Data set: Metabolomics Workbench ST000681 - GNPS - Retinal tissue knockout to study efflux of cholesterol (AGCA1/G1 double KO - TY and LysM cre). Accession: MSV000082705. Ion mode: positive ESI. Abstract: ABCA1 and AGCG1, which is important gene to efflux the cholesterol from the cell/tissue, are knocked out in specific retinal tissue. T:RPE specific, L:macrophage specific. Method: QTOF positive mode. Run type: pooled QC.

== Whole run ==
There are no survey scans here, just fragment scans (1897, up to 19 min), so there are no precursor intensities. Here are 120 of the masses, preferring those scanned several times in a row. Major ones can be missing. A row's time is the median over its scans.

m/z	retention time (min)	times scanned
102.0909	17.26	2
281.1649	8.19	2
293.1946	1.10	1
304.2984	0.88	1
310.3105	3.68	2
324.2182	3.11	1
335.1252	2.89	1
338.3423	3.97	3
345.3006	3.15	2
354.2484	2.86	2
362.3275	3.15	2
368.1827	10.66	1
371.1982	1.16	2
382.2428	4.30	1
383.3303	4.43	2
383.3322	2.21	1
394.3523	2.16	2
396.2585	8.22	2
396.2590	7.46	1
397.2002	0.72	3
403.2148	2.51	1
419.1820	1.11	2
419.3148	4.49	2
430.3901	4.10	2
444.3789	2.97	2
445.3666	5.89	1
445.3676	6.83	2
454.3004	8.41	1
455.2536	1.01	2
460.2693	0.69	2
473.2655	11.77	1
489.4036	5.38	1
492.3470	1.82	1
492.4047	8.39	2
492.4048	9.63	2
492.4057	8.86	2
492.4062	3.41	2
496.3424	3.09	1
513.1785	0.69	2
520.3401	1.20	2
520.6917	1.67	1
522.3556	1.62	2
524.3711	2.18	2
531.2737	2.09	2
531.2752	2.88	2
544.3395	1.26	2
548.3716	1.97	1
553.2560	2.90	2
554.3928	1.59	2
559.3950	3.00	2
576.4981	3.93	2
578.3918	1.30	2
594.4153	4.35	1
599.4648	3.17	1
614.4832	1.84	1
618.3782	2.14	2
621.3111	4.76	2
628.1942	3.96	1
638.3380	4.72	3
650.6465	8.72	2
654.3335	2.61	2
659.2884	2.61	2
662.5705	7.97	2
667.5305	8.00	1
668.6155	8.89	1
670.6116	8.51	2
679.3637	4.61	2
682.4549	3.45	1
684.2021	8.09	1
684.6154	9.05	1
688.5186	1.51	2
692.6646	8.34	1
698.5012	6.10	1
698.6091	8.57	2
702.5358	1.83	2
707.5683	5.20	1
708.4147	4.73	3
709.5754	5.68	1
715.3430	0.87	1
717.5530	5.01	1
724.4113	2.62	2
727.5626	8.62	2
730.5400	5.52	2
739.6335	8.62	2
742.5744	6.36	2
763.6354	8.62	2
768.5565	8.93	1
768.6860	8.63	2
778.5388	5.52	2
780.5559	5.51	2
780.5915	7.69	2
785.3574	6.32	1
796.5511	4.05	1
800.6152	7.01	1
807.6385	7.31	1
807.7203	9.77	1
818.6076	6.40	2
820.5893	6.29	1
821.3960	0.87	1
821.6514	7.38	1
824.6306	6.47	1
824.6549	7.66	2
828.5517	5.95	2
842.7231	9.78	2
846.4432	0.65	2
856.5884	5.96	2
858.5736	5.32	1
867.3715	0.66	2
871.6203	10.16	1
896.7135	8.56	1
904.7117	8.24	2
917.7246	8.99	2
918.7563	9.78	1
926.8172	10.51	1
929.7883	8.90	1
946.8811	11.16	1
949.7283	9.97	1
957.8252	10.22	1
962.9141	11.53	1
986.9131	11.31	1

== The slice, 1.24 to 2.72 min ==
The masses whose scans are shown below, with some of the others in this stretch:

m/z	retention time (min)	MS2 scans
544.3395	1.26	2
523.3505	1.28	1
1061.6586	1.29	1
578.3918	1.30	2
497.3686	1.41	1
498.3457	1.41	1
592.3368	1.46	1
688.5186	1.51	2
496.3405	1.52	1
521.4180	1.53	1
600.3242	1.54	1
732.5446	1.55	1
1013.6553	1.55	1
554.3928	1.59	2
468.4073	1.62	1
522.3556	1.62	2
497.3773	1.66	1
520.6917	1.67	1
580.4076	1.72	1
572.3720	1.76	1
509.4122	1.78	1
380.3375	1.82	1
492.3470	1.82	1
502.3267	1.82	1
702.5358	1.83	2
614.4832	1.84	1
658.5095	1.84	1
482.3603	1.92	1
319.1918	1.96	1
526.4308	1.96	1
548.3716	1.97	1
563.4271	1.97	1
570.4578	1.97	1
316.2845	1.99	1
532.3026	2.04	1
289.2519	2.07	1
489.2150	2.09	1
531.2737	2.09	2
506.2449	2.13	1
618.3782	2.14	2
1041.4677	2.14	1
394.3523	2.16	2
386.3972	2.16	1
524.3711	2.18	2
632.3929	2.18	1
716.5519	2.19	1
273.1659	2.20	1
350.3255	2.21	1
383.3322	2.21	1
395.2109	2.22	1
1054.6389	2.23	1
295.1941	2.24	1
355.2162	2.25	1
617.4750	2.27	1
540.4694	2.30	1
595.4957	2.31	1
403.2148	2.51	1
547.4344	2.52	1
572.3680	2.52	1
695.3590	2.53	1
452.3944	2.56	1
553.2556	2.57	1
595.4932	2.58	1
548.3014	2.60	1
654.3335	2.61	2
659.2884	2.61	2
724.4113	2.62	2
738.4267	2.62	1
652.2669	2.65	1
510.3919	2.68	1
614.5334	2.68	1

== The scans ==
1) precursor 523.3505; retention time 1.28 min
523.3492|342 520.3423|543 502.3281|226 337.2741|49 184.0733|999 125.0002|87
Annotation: A weak lead: LPC 17:2, C25H48NO7P, [M+NH4]+. (p = 0.65).
Peaks: m/z 125.0002 C2H6O4P+; m/z 184.0733 C5H15NO4P+; m/z 337.2741 C21H37O3+; m/z 523.3492 precursor

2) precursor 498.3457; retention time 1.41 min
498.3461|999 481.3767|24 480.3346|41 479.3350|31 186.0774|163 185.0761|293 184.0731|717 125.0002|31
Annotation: Ion formula probably C24H51NO7P+. The selected precursor is its M+2 isotope peak. (p = 0.61)

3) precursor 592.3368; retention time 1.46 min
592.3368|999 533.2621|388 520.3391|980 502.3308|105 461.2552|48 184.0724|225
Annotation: A weak lead: LPC 22:5, C30H52NO7P, [M+Na]+. This ion alone may not settle the call. (p = 0.65).
Peaks: m/z 502.3308 C26H49NO6P+ (C4H3NaO lost); m/z 533.2621 C27H43NaO7P+ (C3H9N lost); m/z 592.3368 precursor

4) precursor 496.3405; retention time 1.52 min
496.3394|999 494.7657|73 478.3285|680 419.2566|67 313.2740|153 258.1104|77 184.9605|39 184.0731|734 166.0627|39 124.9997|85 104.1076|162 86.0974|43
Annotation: [M+H]+ of LPC 16:0, C24H50NO7P (rule-based lipid annotation).
Peaks: m/z 104.1076 C5H14NO+; m/z 124.9997 C2H6O4P+; m/z 166.0627 C5H13NO3P+; m/z 184.0731 C5H15NO4P+; m/z 258.1104 C8H21NO6P+; m/z 313.2740 C19H37O3+ (C5H14NO4P lost); m/z 419.2566 C21H40O6P+; m/z 478.3285 C24H49NO6P+ (H2O lost); m/z 496.3394 precursor

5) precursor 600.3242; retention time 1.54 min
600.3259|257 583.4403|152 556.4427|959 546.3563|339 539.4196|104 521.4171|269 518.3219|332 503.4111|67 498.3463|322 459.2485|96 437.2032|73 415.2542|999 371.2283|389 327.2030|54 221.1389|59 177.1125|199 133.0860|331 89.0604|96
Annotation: Small ions: 133.0860 C6H13O3+, 89.0604 C4H9O2+. Possible markers: 133.0860 (polyethylene glycol unit). No confident formula. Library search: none.

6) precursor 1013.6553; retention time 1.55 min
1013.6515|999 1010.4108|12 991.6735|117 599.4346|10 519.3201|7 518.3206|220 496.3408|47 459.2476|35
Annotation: Elutes with scan 4, and the two masses fit one molecule, C24H50NO7P, as [M+H]+ there and [2M+Na]+ here. So this ion is probably C48H100N2NaO14P2+.

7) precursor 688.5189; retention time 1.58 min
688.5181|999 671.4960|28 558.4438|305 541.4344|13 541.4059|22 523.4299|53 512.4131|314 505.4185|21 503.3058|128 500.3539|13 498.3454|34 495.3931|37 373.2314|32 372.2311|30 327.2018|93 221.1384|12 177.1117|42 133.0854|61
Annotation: Ion formula probably C34H74NO12+. This scan alone may not settle the call.

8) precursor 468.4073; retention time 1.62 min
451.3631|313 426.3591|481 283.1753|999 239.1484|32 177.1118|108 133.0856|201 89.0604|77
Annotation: Neutral losses: C3H6 to 426.3591. Small ions: 89.0604 C4H9O2+. No confident formula. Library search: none.

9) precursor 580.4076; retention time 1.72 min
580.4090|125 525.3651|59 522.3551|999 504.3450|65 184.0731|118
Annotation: No confident formula. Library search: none.

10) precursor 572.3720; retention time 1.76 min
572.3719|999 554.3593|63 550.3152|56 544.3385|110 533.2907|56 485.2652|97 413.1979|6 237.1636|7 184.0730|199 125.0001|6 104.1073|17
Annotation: LPC 22:4, C30H54NO7P, [M+H]+; lysophosphatidylcholine by its class-specific fragments.
Peaks: m/z 104.1073 C5H14NO+; m/z 184.0730 C5H15NO4P+; m/z 485.2652 C25H42O7P+ (C5H13N lost); m/z 544.3385 C28H51NO7P+ (C2H4 lost); m/z 554.3593 C30H53NO6P+ (H2O lost); m/z 572.3719 precursor

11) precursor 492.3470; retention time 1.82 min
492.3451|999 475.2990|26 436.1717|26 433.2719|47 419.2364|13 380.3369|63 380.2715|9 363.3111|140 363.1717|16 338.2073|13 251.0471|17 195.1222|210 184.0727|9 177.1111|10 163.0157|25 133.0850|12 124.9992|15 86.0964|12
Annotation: Neutral losses: C3H9N to 433.2719. Small ions: 86.0964 C5H12N+. No confident formula. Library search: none.

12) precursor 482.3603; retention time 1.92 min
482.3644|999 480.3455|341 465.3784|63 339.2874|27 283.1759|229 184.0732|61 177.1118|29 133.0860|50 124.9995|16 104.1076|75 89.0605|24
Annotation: Small ions: 133.0860 C6H13O3+, 104.1076 C5H14NO+. Possible markers: 104.1076 (choline). No confident formula. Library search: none.

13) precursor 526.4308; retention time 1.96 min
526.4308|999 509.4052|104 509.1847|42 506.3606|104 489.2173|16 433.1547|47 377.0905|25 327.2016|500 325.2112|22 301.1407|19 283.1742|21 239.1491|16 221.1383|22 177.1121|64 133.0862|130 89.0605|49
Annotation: Likely formula C27H56O8 ([M+NH4]+, ion C27H60NO8+). (p = 0.90).
Peaks: m/z 283.1742 C12H27O7+; m/z 327.2016 C14H31O8+ (C13H29N lost); m/z 509.4052 C27H57O8+ (NH3 lost); m/z 526.4308 precursor

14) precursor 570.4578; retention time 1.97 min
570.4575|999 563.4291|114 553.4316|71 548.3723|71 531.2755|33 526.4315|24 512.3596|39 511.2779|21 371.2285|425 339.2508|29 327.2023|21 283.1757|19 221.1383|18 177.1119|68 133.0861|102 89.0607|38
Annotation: Likely formula C29H60O9 ([M+NH4]+, ion C29H64NO9+). (p = 0.93).
Peaks: m/z 133.0861 C6H13O3+; m/z 177.1119 C8H17O4+; m/z 221.1383 C10H21O5+; m/z 283.1757 C12H27O7+; m/z 327.2023 C14H31O8+; m/z 371.2285 C16H35O9+ (C13H29N lost); m/z 553.4316 C29H61O9+ (NH3 lost); m/z 570.4575 precursor
Structure candidates for C29H60O9 [M+NH4]+, most likely first: 0.23 CCCCCCCCCCCC(C)OCCOCCOCCOCCOCCOCCOCCOCCO; 0.06 CCCCCCCCCCCCCOCCOCCOCCOCCOCCOCCOCCOCCO; 0.03 CCCCCCC(CCCCCC)OCCOCCOCCOCCOCCOCCOCCOCCO (in silico); 0.68 something else

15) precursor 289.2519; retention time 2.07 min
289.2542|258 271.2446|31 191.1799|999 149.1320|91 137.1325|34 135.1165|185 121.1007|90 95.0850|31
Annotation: Ion formula C20H33O+; adduct and structure open. (p = 1.00).
Peaks: m/z 121.1007 C9H13+ (C11H20O lost); m/z 135.1165 C10H15+ (C10H18O lost); m/z 149.1320 C11H17+ (C9H16O lost); m/z 191.1799 C14H23+ (C6H10O lost); m/z 289.2542 precursor

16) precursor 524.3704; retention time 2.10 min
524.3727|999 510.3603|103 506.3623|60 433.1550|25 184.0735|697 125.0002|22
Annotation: Ion formula C26H55NO7P+; adduct and structure open. (p = 1.00). Likely class: Glycerophospholipids.
Peaks: m/z 184.0735 C5H15NO4P+; m/z 506.3623 C26H53NO6P+ (H2O lost); m/z 524.3727 precursor

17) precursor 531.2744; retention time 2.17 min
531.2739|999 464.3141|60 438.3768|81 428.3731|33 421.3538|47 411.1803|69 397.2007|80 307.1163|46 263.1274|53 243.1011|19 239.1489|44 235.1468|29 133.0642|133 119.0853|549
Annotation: Ion formula probably C33H39O6+. This ion alone may not settle the call. (p = 0.87).
Peaks: m/z 119.0853 C9H11+; m/z 133.0642 C9H9O+; m/z 235.1468 C18H19+; m/z 239.1489 C10H23O6+; m/z 263.1274 C15H19O4+; m/z 307.1163 C16H19O6+; m/z 397.2007 C24H29O5+ (C9H10O lost); m/z 411.1803 C24H27O6+ (C9H12 lost); m/z 531.2739 precursor

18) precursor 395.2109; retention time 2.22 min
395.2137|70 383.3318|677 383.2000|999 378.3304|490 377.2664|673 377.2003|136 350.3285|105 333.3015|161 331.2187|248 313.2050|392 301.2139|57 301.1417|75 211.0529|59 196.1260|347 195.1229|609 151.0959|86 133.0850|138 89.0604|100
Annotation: Neutral losses: H2O to 377.2003. Small ions: 89.0604 C4H9O2+. No confident formula. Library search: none.

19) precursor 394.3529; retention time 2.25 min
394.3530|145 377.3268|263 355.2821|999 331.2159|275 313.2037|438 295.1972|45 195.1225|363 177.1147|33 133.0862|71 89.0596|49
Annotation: Ion formula C21H48NO5+; adduct and structure open. This scan alone may not settle the call. Much of the strong signal is not assigned to this ion.

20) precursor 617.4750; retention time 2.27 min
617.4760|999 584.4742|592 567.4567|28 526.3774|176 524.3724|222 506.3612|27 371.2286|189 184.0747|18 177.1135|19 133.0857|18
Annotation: Ion formula probably C36H66NaO6+. This ion alone may not settle the call.

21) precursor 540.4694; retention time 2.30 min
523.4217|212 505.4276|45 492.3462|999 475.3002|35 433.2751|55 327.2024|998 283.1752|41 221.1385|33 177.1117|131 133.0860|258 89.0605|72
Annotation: Small ions: 133.0860 C6H13O3+, 89.0605 C4H9O2+. Possible markers: 133.0860 (polyethylene glycol unit). No confident formula. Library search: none.

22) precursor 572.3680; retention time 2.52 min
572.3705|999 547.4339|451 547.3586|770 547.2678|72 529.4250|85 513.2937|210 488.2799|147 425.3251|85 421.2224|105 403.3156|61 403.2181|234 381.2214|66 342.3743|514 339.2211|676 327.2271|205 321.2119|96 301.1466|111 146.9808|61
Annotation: Ion formula probably C28H56NNaO7P+. This ion alone may not settle the call.

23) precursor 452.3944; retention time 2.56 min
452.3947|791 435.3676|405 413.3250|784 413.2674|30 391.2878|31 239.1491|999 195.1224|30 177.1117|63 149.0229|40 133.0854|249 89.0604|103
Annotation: [M+NH4]+ of C24H50O6; a weak lead is CCCCCCCCCCCCCCOCCOCCOCCOCCOCCO or something close to it. (p = 0.50). Likely class: Organooxygen compounds.
Peaks: m/z 239.1491 C10H23O6+; m/z 435.3676 C24H51O6+ (NH3 lost); m/z 452.3947 precursor
Structure candidates for C24H50O6 [M+NH4]+, most likely first: 0.43 CCCCCCCCCCCCCCOCCOCCOCCOCCOCCO; 0.05 CCCCCCCCCCCCC(C)OCCOCCOCCOCCOCCO (in silico); 0.52 something else

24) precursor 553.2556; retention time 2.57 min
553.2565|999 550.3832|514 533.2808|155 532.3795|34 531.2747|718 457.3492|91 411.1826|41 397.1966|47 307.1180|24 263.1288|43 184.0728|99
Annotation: Ion formula probably C33H38NaO6+. This ion alone may not settle the call. Much of the strong signal is not assigned to this ion.

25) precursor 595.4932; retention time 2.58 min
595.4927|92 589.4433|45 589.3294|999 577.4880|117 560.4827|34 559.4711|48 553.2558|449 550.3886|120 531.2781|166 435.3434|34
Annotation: Ion formula probably C36H67O6+. Much of the strong signal is not assigned to this ion.

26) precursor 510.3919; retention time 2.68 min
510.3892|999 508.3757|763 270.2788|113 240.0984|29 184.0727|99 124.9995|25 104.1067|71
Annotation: Ion formula C26H57NO6P+; adduct and structure open.

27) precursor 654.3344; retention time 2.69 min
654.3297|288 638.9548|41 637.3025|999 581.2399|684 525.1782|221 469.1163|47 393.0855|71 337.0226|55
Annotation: [M+NH4]+ of C33H50O8P2; best candidate, uncertain: CC(C)(C)c1ccc(OP2(=O)OCC3(CO2)COP(=O)(Oc2ccc(C(C)(C)C)cc2C(C)(C)C)OC3)c(C(C)(C)C)c1. (p = 0.63).
Peaks: m/z 337.0226 C11H15O8P2+; m/z 393.0855 C15H23O8P2+; m/z 469.1163 C21H27O8P2+ (C12H27N lost); m/z 525.1782 C25H35O8P2+ (C8H19N lost); m/z 581.2399 C29H43O8P2+ (C4H11N lost); m/z 637.3025 C33H51O8P2+ (NH3 lost); m/z 654.3297 precursor
Structure candidates for C33H50O8P2 [M+NH4]+, most likely first: 0.63 CC(C)(C)c1ccc(OP2(=O)OCC3(CO2)COP(=O)(Oc2ccc(C(C)(C)C)cc2C(C)(C)C)OC3)c(C(C)(C)C)c1; 0.37 something else

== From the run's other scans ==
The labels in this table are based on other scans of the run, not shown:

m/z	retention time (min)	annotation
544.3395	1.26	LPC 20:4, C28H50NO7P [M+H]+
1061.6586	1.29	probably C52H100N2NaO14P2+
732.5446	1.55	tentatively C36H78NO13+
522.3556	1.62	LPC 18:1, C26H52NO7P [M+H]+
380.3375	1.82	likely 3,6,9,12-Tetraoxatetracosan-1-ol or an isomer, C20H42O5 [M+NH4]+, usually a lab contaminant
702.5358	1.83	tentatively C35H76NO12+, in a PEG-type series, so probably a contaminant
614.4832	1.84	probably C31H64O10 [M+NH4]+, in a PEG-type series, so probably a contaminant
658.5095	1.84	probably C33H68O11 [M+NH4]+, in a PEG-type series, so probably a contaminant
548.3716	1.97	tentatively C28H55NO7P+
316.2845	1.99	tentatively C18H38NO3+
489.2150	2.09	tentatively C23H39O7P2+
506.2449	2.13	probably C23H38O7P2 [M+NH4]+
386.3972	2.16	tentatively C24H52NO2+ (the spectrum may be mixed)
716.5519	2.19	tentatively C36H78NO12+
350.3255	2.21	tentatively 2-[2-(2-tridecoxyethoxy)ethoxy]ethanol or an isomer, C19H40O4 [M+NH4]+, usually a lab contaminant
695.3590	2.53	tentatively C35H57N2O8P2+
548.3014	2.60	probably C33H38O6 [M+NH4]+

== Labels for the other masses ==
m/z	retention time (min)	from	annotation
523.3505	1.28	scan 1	tentatively LPC 17:2, C25H48NO7P [M+NH4]+
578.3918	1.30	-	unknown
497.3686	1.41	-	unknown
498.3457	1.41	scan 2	perhaps an isotope peak of C24H51NO7P+
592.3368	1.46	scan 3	tentatively LPC 22:5, C30H52NO7P [M+Na]+
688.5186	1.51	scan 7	tentatively C34H74NO12+
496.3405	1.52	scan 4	LPC 16:0, C24H50NO7P [M+H]+
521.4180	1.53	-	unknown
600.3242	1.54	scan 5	unknown
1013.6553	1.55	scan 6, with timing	probably [2M+Na]+ of the molecule that gives 496.3405 (LPC 16:0)
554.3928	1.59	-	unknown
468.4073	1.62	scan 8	unknown
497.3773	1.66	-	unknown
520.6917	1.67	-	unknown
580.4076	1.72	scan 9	unknown
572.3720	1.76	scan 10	LPC 22:4, C30H54NO7P [M+H]+
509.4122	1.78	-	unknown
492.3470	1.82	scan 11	unknown
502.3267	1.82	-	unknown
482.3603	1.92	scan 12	unknown
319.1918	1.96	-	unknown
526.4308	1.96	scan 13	probably C27H56O8 [M+NH4]+, in a PEG-type series, so probably a contaminant
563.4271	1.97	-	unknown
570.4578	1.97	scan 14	probably C29H60O9 [M+NH4]+, in a PEG-type series, so probably a contaminant
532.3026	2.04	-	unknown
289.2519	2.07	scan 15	C20H33O+
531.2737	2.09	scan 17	tentatively C33H39O6+
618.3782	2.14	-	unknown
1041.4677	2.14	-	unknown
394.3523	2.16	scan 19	probably C21H48NO5+ (the spectrum may be mixed), in a PEG-type series, so probably a contaminant
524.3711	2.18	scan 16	C26H55NO7P+
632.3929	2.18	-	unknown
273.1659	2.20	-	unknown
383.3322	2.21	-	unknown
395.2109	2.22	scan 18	unknown
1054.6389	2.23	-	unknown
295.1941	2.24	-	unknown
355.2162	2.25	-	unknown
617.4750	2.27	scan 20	tentatively C36H66NaO6+
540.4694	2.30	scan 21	unknown
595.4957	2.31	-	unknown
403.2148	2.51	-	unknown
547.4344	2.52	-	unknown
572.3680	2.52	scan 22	tentatively C28H56NNaO7P+
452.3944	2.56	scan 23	tentatively CCCCCCCCCCCCCCOCCOCCOCCOCCOCCO or an isomer, C24H50O6 [M+NH4]+, usually a lab contaminant
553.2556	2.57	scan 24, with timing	probably [M+Na]+ of the molecule that gives 548.3014 (C33H38O6)
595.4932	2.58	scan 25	tentatively C36H67O6+ (the spectrum may be mixed)
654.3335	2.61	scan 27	tentatively CC(C)(C)c1ccc(OP2(=O)OCC3(CO2)COP(=O)(Oc2ccc(C(C)(C)C)cc2C(C)(C)C)OC3)c(C(C)(C)C)c1, C33H50O8P2 [M+NH4]+, usually a lab contaminant
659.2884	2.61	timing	probably [M+Na]+ of the molecule that gives 654.3335 (C33H50O8P2), usually a lab contaminant
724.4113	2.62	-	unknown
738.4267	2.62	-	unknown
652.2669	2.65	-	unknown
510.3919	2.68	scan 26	probably C26H57NO6P+
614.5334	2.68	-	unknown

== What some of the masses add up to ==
- At 1.52 min, 2 masses probably come from one molecule, LPC 16:0 (C24H50NO7P): 496.3405 [M+H]+ and 1013.6553 [2M+Na]+.
- At 2.60 min, 2 masses probably come from one molecule, C33H38O6: 548.3014 [M+NH4]+ and 553.2556 [M+Na]+.
- At 2.61 min, 2 masses probably come from one molecule, tentatively CC(C)(C)c1ccc(OP2(=O)OCC3(CO2)COP(=O)(Oc2ccc(C(C)(C)C)cc2C(C)(C)C)OC3)c(C(C)(C)C)c1 (C33H50O8P2), usually a lab contaminant: 654.3335 [M+NH4]+ and 659.2884 [M+Na]+.